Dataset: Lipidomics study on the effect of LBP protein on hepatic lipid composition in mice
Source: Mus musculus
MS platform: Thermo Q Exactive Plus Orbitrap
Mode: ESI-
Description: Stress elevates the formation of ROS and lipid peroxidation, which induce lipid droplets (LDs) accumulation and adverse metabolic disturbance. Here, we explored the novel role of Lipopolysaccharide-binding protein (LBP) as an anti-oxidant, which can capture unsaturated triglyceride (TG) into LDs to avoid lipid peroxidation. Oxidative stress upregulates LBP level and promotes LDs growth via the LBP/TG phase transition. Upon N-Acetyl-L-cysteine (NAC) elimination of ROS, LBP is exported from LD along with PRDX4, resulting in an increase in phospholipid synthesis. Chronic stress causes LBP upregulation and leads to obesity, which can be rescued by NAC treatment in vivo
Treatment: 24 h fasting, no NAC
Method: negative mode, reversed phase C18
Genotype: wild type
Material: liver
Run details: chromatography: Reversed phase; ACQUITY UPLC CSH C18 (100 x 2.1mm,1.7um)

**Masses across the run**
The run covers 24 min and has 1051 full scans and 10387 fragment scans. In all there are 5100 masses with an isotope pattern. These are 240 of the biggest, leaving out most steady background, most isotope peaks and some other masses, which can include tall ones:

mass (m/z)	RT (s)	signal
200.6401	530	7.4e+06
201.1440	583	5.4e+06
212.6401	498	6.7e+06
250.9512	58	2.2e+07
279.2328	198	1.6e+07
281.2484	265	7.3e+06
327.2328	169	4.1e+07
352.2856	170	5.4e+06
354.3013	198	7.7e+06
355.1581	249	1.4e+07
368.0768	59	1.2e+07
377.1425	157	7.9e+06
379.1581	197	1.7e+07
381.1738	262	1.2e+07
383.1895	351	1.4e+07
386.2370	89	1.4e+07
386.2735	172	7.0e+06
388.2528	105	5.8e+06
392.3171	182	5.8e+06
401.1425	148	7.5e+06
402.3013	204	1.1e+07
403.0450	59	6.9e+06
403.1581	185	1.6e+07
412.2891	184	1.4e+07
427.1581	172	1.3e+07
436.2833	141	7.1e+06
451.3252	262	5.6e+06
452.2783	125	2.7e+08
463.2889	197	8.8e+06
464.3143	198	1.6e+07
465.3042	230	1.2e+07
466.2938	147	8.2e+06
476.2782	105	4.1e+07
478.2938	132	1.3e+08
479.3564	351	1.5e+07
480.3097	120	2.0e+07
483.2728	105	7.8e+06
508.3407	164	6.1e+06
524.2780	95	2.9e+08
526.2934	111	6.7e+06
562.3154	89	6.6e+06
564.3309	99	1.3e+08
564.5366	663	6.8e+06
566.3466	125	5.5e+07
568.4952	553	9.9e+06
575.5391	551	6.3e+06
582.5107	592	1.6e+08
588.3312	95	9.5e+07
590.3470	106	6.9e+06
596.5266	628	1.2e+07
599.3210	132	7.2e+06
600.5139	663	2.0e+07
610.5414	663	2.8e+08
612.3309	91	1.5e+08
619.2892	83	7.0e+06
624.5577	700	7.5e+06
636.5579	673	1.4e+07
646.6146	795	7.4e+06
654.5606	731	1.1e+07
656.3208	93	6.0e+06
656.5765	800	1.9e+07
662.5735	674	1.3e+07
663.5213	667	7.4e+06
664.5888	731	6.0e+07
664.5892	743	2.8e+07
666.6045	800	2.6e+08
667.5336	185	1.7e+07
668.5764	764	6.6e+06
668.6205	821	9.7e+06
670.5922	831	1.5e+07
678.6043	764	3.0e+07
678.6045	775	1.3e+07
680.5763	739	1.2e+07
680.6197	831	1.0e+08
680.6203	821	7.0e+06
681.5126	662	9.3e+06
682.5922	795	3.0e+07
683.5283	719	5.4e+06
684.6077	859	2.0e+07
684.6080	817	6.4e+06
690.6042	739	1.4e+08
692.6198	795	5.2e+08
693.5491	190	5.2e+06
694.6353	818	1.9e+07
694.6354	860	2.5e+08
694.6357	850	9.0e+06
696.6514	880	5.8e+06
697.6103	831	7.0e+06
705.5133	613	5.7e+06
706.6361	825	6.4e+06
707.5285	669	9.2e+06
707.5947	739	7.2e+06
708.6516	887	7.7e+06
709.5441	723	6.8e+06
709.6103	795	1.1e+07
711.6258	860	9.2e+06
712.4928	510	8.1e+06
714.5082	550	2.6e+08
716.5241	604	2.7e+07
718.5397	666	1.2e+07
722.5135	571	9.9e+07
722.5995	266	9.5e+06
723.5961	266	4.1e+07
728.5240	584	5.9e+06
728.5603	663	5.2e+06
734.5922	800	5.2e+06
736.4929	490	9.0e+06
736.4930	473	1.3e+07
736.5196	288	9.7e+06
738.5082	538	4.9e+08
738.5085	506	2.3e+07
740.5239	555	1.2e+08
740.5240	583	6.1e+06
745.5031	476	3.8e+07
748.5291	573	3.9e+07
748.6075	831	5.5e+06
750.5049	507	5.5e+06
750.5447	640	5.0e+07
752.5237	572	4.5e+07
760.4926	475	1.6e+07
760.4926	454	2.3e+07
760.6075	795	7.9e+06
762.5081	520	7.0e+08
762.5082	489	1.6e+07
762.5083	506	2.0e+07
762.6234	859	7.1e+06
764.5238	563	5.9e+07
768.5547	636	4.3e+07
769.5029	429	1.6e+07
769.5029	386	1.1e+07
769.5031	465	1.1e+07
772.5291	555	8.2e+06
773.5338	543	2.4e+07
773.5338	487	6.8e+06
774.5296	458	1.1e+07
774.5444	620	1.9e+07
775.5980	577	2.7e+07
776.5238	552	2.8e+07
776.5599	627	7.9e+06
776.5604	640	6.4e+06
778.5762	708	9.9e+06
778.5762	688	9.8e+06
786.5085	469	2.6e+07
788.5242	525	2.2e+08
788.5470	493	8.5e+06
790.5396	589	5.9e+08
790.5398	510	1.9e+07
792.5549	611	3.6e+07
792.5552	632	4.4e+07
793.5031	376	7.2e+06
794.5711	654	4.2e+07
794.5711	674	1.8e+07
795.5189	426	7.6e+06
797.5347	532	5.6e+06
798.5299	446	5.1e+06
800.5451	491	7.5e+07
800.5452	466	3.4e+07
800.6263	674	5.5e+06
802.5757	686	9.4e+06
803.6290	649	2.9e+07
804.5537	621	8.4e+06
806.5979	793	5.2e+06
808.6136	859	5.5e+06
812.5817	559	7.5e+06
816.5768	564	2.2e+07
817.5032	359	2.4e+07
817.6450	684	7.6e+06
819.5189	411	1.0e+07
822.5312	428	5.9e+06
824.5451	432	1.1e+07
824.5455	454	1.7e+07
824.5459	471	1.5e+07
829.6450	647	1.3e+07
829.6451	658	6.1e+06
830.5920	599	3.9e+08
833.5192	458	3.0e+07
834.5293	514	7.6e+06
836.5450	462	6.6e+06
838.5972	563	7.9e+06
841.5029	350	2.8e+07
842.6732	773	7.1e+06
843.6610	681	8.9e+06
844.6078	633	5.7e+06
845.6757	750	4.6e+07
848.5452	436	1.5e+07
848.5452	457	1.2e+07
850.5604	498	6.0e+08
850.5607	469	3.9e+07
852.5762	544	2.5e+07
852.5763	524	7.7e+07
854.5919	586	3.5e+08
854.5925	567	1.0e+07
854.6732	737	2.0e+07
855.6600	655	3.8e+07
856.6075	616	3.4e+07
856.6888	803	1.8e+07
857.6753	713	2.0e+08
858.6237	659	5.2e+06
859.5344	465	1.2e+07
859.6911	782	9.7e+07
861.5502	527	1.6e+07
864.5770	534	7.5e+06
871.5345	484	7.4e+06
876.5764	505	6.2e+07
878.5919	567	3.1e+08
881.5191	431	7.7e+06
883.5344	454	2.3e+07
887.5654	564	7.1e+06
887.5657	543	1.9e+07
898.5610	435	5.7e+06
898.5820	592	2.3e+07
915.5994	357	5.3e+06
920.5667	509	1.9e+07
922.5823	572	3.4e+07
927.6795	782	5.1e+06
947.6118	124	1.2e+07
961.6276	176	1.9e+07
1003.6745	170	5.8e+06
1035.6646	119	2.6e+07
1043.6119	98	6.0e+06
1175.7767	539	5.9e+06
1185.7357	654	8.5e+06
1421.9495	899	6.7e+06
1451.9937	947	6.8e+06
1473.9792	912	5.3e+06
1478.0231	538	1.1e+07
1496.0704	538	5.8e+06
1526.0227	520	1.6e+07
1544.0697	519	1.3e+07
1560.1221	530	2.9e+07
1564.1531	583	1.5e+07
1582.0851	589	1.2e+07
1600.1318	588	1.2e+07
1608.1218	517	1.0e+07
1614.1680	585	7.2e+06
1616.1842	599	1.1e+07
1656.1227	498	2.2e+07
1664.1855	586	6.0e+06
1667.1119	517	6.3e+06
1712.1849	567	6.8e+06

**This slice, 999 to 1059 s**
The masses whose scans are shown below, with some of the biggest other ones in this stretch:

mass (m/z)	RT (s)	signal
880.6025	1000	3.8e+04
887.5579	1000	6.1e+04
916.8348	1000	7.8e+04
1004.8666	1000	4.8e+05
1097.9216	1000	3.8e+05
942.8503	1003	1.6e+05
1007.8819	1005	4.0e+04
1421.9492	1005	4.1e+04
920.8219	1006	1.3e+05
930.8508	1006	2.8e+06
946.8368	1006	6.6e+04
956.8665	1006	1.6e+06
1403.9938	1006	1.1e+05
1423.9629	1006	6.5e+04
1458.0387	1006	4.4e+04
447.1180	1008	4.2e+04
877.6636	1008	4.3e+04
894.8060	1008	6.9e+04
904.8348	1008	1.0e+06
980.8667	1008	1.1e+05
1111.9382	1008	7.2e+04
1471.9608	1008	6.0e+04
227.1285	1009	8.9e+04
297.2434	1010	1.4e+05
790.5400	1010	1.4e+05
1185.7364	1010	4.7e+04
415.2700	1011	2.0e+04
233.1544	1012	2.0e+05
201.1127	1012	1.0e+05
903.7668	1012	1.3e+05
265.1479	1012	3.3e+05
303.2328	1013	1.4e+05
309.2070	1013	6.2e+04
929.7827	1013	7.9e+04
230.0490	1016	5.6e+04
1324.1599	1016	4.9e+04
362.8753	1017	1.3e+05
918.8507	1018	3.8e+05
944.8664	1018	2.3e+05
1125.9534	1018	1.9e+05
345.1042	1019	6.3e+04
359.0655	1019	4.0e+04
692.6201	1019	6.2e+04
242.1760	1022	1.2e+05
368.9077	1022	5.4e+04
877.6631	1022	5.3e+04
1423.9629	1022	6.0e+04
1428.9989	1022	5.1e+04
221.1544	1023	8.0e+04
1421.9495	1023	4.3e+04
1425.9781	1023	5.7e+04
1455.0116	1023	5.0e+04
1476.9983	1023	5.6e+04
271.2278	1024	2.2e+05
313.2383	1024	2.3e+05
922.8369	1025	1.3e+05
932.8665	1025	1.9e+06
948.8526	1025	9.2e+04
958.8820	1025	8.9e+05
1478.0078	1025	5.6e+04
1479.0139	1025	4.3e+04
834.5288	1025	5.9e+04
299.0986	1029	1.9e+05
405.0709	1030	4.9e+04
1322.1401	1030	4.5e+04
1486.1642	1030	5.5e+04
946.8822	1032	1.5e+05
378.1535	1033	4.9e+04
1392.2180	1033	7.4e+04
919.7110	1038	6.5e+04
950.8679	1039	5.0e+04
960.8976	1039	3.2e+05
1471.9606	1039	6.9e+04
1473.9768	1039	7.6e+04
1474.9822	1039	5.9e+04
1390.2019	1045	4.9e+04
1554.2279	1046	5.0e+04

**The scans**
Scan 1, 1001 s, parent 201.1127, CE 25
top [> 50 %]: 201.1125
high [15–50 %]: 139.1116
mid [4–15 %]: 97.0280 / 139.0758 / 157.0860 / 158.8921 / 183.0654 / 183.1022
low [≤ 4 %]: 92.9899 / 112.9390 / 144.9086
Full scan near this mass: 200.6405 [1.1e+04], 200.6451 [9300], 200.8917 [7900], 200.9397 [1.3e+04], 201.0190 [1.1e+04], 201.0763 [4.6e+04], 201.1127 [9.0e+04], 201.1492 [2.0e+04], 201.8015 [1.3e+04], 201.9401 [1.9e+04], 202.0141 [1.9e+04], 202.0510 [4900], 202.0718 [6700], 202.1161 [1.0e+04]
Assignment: Ion formula probably C10H17O4-. A better scan would help confirm this. The spectrum may be mixed.

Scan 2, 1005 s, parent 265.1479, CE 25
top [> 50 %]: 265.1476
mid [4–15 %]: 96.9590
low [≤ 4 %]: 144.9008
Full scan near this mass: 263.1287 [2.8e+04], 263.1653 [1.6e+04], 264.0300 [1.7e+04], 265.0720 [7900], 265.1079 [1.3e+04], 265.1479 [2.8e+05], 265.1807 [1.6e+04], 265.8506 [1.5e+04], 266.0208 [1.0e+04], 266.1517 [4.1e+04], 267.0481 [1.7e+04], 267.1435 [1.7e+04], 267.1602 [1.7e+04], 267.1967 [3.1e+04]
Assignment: Ion formula probably C12H25O4S-. A better scan would help confirm this.

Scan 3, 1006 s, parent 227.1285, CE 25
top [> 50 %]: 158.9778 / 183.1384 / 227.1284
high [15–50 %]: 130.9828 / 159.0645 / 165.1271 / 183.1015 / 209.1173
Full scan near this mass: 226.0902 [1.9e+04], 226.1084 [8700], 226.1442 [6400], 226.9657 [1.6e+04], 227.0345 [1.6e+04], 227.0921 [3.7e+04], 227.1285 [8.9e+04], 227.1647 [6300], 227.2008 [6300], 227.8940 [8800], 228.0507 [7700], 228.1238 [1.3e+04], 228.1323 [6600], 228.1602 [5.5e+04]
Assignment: A weak lead: FA 12:2;O2, C12H20O4, [M-H]-.

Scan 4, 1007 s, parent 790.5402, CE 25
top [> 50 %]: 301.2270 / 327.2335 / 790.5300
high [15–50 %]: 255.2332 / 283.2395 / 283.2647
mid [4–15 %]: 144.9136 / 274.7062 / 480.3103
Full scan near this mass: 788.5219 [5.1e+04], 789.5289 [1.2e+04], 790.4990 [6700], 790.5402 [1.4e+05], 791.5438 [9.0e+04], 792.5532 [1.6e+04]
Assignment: Likely formula C45H78NO8P ([M-H]-, ion C45H77NO8P-). Estimated probability 0.98. Likely class: Glycerophospholipids.
Peak assignments:
m/z 255.2332 C16H31O2-
m/z 283.2647 C18H35O2-
m/z 327.2335 C22H31O2-
m/z 790.5300 C45H77NO8P- precursor

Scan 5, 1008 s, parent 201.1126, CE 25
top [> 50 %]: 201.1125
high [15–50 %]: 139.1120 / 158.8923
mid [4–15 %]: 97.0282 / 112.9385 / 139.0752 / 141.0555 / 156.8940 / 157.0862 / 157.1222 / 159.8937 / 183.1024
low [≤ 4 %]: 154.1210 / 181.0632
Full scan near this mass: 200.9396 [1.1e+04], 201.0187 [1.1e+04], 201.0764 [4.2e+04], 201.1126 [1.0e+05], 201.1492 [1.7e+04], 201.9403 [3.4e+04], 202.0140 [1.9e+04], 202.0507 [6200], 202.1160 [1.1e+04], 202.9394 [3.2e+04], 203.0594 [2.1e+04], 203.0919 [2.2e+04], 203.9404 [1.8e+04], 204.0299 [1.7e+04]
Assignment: Composition C10H17O4-; not identified further.

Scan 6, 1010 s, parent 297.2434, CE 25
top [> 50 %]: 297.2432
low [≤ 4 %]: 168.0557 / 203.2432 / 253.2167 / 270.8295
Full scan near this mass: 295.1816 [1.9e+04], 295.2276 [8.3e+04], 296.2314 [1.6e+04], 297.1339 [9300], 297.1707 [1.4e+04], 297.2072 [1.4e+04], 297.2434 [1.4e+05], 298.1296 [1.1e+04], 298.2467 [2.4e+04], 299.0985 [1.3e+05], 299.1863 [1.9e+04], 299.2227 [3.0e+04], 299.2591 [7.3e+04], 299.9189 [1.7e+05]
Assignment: Ion formula probably C18H33O3-.

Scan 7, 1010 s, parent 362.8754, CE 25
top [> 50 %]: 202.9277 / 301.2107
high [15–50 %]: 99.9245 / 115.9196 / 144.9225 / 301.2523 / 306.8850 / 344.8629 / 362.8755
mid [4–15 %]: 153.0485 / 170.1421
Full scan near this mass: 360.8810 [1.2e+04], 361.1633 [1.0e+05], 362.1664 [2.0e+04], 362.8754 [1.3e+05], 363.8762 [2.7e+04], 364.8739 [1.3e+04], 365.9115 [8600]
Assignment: Likely inorganic or metal-containing ion. Estimated probability 0.80.

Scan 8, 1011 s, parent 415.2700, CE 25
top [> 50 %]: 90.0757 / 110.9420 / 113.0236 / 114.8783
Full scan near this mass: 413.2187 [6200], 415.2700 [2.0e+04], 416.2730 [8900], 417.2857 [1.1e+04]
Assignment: Ion formula probably C22H39O7-. Some main peaks are unassigned, so the spectrum may be mixed.

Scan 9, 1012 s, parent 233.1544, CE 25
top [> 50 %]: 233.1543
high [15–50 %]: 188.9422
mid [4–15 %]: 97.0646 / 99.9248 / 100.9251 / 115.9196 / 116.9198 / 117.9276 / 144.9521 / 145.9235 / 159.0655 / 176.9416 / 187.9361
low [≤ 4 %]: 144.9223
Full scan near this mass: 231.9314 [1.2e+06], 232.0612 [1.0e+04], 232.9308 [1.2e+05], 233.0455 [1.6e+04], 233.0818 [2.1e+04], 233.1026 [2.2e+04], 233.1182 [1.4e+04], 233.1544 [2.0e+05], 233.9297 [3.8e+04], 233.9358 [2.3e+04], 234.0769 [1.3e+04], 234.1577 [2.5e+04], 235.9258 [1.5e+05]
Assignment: Likely inorganic or metal-containing ion. Estimated probability 0.80. The spectrum may be mixed.

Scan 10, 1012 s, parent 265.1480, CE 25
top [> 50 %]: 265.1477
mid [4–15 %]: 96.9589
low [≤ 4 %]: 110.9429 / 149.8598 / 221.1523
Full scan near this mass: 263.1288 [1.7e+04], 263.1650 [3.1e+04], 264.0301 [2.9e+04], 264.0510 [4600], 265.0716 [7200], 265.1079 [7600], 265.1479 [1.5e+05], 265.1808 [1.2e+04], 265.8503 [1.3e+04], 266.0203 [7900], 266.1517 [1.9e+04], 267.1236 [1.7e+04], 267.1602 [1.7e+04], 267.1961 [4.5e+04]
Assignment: Ion formula probably C12H25O4S-.

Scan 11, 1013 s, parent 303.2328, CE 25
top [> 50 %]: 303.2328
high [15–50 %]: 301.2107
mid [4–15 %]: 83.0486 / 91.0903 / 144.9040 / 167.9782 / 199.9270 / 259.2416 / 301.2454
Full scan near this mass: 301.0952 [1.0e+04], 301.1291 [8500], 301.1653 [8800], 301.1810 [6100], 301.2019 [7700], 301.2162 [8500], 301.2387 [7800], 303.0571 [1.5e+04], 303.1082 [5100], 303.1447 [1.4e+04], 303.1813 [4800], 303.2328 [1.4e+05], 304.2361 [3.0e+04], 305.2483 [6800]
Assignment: Ion formula probably C20H31O2-. Possibly formed in the source.

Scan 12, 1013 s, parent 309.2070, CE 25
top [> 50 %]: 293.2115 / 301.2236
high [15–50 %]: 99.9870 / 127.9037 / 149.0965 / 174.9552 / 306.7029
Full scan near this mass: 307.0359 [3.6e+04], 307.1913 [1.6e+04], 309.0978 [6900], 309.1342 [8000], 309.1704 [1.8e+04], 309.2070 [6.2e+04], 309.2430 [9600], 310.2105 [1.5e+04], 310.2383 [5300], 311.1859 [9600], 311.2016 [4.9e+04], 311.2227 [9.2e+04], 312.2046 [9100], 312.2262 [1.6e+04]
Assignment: Ion formula probably C18H29O4-. A better scan would help confirm this. Some main peaks are unassigned, so the spectrum may be mixed.

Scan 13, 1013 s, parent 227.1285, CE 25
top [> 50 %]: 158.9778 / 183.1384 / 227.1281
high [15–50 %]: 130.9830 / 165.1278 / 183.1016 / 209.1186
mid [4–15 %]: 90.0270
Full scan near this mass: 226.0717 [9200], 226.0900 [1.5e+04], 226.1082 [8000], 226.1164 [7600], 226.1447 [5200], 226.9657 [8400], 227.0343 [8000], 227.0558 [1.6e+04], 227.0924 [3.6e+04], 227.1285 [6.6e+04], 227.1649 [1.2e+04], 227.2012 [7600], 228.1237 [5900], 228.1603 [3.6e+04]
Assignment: A weak lead: FA 12:2;O2, C12H20O4, [M-H]-. Estimated probability 0.53. The spectrum may be mixed.
Peak assignments:
m/z 165.1278 C11H17O- (CH2O3 lost)
m/z 183.1016 C10H15O3- (C2H4O lost)
m/z 183.1384 C11H19O2- (CO2 lost)
m/z 209.1186 C12H17O3- (H2O lost)
m/z 227.1281 C12H19O4- precursor

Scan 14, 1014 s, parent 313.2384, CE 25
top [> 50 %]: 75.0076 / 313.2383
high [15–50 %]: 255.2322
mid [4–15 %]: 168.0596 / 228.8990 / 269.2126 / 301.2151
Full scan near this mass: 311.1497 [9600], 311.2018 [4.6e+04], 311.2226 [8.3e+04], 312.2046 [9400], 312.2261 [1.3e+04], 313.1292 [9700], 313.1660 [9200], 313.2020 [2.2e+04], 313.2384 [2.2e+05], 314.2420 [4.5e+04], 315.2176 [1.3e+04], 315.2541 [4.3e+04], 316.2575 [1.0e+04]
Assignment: Likely formula C18H34O4 ([M-H]-, ion C18H33O4-).

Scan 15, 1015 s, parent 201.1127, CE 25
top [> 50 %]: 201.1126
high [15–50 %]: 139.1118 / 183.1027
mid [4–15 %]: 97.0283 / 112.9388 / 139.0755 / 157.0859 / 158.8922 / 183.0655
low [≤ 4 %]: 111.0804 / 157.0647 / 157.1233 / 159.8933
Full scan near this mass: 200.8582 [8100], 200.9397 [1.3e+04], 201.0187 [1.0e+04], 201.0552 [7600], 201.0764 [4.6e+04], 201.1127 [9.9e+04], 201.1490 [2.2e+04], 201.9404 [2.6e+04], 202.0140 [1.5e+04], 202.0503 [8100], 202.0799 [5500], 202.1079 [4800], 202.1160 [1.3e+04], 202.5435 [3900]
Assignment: Ion formula probably C10H17O4-. A better scan would help confirm this. Estimated probability 0.89. The spectrum may be mixed.
Peak assignments:
m/z 139.0755 C8H11O2- (C2H6O2 lost)
m/z 139.1118 C9H15O- (CH2O3 lost)
m/z 157.0859 C8H13O3- (C2H4O lost)
m/z 157.1233 C9H17O2- (CO2 lost)
m/z 183.1027 C10H15O3- (H2O lost)
m/z 201.1126 C10H17O4- precursor

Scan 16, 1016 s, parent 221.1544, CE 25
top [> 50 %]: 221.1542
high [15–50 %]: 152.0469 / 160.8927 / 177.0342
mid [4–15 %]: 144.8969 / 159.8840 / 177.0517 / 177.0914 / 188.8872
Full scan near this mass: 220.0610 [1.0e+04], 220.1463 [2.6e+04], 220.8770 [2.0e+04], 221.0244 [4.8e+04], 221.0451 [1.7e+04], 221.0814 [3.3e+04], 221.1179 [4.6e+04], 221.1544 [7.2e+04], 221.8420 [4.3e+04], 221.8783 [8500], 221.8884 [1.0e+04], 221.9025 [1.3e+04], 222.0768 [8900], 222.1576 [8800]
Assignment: Ion formula probably C14H21O2-. Possibly formed in the source. The spectrum may be mixed.

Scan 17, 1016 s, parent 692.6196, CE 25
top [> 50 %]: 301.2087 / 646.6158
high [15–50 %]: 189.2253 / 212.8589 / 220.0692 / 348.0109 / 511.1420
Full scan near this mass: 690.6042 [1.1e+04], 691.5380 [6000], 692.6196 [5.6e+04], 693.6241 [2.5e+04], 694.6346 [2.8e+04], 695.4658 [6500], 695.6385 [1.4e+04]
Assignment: Ion formula probably C43H82NO5-. Some main peaks are unassigned, so the spectrum may be mixed.

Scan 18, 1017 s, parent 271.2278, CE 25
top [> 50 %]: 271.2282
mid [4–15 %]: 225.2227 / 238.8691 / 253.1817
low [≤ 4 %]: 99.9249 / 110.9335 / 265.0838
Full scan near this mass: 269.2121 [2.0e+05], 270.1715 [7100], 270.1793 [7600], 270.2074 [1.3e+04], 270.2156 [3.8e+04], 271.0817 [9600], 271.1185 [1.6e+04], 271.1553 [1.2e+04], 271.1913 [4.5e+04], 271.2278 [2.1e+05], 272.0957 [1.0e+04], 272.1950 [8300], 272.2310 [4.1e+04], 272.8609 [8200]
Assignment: Ion formula probably C16H31O3-.

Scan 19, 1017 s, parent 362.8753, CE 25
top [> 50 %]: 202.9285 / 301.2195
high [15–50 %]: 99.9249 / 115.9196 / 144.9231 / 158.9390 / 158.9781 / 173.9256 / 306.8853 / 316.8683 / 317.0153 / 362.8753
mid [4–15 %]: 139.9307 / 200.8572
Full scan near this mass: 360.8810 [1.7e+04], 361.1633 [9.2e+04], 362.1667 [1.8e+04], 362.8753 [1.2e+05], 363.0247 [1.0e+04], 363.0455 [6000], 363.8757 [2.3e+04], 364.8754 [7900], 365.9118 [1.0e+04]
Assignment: Likely inorganic or metal-containing ion. Estimated probability 0.80.

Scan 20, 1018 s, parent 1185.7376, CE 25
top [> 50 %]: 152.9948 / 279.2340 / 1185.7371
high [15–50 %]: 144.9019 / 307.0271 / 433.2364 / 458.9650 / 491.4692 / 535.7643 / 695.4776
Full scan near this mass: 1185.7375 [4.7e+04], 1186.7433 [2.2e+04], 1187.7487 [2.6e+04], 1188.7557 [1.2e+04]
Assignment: Ion formula probably C63H111O16P2-. A better scan would help confirm this.

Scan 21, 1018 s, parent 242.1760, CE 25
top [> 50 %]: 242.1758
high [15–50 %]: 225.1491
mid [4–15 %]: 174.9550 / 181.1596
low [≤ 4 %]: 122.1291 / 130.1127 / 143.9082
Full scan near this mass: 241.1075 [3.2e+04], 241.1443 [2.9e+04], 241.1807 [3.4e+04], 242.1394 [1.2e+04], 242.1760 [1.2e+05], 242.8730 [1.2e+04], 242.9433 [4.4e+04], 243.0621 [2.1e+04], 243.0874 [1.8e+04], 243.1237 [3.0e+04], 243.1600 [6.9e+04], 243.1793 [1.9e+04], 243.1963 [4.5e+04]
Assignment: Ion formula probably C13H24NO3-. A better scan would help confirm this. Estimated probability 0.86.
Peak assignments:
m/z 181.1596 C12H21O- (CH3NO2 lost)
m/z 225.1491 C13H21O3- (NH3 lost)
m/z 242.1758 C13H24NO3- precursor

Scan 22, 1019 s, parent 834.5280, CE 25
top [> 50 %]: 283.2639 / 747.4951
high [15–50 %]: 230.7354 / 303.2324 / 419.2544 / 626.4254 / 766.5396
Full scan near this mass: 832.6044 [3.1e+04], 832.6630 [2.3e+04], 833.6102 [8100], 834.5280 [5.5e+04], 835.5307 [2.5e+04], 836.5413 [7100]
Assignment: Ion formula probably C46H77NO10P-. Estimated probability 0.65. Likely class: Glycerophospholipids.
Peak assignments:
m/z 283.2639 C18H35O2-
m/z 303.2324 C20H31O2-
m/z 747.4951 C43H72O8P- (C3H5NO2 lost)

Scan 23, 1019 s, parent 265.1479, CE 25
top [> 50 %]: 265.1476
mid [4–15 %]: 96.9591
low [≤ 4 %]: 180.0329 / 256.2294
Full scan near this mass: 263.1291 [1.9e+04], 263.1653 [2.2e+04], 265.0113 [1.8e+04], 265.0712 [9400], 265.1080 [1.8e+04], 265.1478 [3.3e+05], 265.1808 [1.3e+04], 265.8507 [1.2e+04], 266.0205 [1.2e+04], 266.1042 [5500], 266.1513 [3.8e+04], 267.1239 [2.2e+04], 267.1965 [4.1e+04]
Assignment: Ion formula probably C12H25O4S-. Estimated probability 0.52.
Peak assignments:
m/z 96.9591 HO4S-
m/z 265.1476 C12H25O4S- precursor

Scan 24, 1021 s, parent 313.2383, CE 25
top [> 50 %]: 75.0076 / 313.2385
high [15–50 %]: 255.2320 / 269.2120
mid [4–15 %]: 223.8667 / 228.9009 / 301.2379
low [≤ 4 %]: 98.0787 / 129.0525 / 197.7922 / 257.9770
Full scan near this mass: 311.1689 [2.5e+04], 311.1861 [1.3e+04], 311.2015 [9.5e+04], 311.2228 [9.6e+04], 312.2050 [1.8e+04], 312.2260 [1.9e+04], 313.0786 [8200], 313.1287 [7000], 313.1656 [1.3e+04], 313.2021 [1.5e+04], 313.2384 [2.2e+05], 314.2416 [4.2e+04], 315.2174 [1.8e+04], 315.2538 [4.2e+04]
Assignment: Likely formula C18H34O4 ([M-H]-, ion C18H33O4-).

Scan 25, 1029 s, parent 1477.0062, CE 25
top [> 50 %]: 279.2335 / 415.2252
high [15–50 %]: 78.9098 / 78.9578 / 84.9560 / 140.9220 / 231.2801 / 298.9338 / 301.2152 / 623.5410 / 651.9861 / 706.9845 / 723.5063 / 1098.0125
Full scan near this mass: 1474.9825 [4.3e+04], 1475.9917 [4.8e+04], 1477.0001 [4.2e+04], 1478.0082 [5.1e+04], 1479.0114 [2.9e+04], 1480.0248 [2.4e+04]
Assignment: Ion formula probably C83H145O17P2-. What was isolated is the M+1 isotope of that ion.

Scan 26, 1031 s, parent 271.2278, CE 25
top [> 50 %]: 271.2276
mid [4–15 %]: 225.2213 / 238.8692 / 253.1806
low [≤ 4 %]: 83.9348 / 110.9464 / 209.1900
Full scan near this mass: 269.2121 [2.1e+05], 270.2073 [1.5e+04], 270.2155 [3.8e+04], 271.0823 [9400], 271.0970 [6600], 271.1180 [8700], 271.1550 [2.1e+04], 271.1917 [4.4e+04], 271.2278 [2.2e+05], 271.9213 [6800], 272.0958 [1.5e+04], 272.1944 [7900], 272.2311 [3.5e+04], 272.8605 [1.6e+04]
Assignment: Ion formula probably C16H31O3-. A better scan would help confirm this.

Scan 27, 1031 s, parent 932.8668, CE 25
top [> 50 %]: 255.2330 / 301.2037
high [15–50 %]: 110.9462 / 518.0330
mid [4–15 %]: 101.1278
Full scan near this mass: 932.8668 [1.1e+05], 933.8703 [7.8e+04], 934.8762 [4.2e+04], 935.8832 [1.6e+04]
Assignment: Ion formula probably C59H114NO6-. A better scan would help confirm this. Estimated probability 0.86.
Chance of each structure for C59H115NO6 [M-H]-:
CCCCCCCCC=CCCCCCCCC(=O)OCCCCCCCCCCCCCCCCCCCCCCC(=O)NC(CO)C(O)C(O)CCCCCCCCCCCCCC (10%)
none of these (90%)
Peak assignments:
m/z 255.2330 C16H31O2-
m/z 301.2037 C19H27NO2-•

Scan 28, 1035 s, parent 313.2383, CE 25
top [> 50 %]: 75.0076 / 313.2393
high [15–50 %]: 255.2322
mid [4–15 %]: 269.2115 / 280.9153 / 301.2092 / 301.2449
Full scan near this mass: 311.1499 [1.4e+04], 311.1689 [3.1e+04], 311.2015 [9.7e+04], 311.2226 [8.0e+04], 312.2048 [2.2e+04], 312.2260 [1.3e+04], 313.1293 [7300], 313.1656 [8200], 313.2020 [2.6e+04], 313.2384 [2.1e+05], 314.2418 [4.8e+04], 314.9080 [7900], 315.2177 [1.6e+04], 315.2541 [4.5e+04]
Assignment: Likely formula C18H34O4 ([M-H]-, ion C18H33O4-).

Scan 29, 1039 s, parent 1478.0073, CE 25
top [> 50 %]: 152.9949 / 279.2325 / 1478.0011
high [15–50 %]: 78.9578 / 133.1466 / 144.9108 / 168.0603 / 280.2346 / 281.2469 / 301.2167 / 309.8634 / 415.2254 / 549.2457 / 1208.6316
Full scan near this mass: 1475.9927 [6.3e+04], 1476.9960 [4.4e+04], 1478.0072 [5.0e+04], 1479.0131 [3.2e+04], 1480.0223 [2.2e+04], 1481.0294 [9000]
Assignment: Ion formula probably C83H145O17P2-. What was isolated is the M+2 isotope of that ion.

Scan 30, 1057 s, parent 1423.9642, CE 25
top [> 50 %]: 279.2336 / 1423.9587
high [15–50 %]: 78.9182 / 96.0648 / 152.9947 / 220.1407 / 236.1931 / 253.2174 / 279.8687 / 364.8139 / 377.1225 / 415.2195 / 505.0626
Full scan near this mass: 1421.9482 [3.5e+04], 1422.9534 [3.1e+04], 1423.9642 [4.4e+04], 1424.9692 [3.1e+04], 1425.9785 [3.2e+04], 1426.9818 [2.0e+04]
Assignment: Likely formula C79H142O17P2 ([M-H]-, ion C79H141O17P2-).

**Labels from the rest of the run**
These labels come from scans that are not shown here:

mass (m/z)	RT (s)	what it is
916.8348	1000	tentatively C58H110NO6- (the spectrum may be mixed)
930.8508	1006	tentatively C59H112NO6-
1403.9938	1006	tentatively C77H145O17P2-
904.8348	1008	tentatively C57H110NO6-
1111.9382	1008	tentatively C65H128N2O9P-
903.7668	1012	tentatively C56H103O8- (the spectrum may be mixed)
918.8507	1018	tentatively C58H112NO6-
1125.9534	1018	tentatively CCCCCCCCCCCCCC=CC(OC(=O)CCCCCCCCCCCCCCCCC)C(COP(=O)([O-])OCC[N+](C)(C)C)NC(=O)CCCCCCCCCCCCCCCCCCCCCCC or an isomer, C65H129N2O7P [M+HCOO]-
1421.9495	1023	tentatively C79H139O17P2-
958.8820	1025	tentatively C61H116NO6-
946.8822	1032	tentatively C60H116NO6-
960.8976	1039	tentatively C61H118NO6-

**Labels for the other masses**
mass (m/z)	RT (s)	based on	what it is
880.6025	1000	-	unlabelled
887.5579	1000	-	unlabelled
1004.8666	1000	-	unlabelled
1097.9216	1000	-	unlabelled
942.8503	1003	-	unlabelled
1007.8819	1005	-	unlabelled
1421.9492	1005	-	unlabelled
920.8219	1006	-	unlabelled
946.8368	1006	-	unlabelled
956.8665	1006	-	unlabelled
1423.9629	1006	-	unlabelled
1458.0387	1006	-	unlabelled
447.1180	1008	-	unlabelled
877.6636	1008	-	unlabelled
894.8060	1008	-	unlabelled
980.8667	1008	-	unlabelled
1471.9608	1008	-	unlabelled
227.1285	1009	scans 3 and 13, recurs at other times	tentatively FA 12:2;O2, C12H20O4 [M-H]- (perhaps background, or a peak's tail)
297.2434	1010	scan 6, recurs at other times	tentatively C18H33O3- (perhaps background, or a peak's tail)
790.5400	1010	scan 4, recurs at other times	probably C45H78NO8P [M-H]- (perhaps background, or a peak's tail)
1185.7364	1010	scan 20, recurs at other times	tentatively C63H111O16P2- (perhaps background, or a peak's tail)
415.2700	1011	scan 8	tentatively C22H39O7- (the spectrum may be mixed)
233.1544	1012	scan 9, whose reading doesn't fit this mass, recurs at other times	unlabelled (perhaps background, or a peak's tail)
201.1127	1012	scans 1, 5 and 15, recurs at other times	tentatively C10H17O4- (the spectrum may be mixed) (perhaps background, or a peak's tail)
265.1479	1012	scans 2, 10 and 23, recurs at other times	tentatively C12H25O4S- (perhaps background, or a peak's tail)
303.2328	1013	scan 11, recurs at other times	tentatively C20H31O2- (perhaps background, or a peak's tail)
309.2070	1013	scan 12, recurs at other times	tentatively C18H29O4- (the spectrum may be mixed) (perhaps background, or a peak's tail)
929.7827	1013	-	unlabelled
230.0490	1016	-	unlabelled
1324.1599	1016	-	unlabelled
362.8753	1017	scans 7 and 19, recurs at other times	probably an inorganic or metal-containing ion (perhaps background, or a peak's tail)
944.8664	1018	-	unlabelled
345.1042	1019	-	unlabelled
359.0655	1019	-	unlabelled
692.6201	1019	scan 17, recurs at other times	tentatively C43H82NO5- (the spectrum may be mixed) (perhaps background, or a peak's tail)
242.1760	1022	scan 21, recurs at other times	tentatively C13H24NO3- (perhaps background, or a peak's tail)
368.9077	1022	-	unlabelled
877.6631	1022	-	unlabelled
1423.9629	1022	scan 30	probably C79H142O17P2 [M-H]-
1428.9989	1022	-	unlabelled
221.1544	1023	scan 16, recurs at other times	tentatively C14H21O2- (the spectrum may be mixed) (perhaps background, or a peak's tail)
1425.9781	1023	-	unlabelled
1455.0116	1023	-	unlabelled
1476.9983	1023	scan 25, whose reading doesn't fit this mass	unlabelled
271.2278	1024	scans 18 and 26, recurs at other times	tentatively C16H31O3- (perhaps background, or a peak's tail)
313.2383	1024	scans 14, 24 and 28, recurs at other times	probably C18H34O4 [M-H]- (perhaps background, or a peak's tail)
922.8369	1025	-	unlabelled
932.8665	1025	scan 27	tentatively C59H114NO6-
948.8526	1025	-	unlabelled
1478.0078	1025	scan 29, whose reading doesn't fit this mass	unlabelled
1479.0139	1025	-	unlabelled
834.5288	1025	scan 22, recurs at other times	tentatively C46H77NO10P- (perhaps background, or a peak's tail)
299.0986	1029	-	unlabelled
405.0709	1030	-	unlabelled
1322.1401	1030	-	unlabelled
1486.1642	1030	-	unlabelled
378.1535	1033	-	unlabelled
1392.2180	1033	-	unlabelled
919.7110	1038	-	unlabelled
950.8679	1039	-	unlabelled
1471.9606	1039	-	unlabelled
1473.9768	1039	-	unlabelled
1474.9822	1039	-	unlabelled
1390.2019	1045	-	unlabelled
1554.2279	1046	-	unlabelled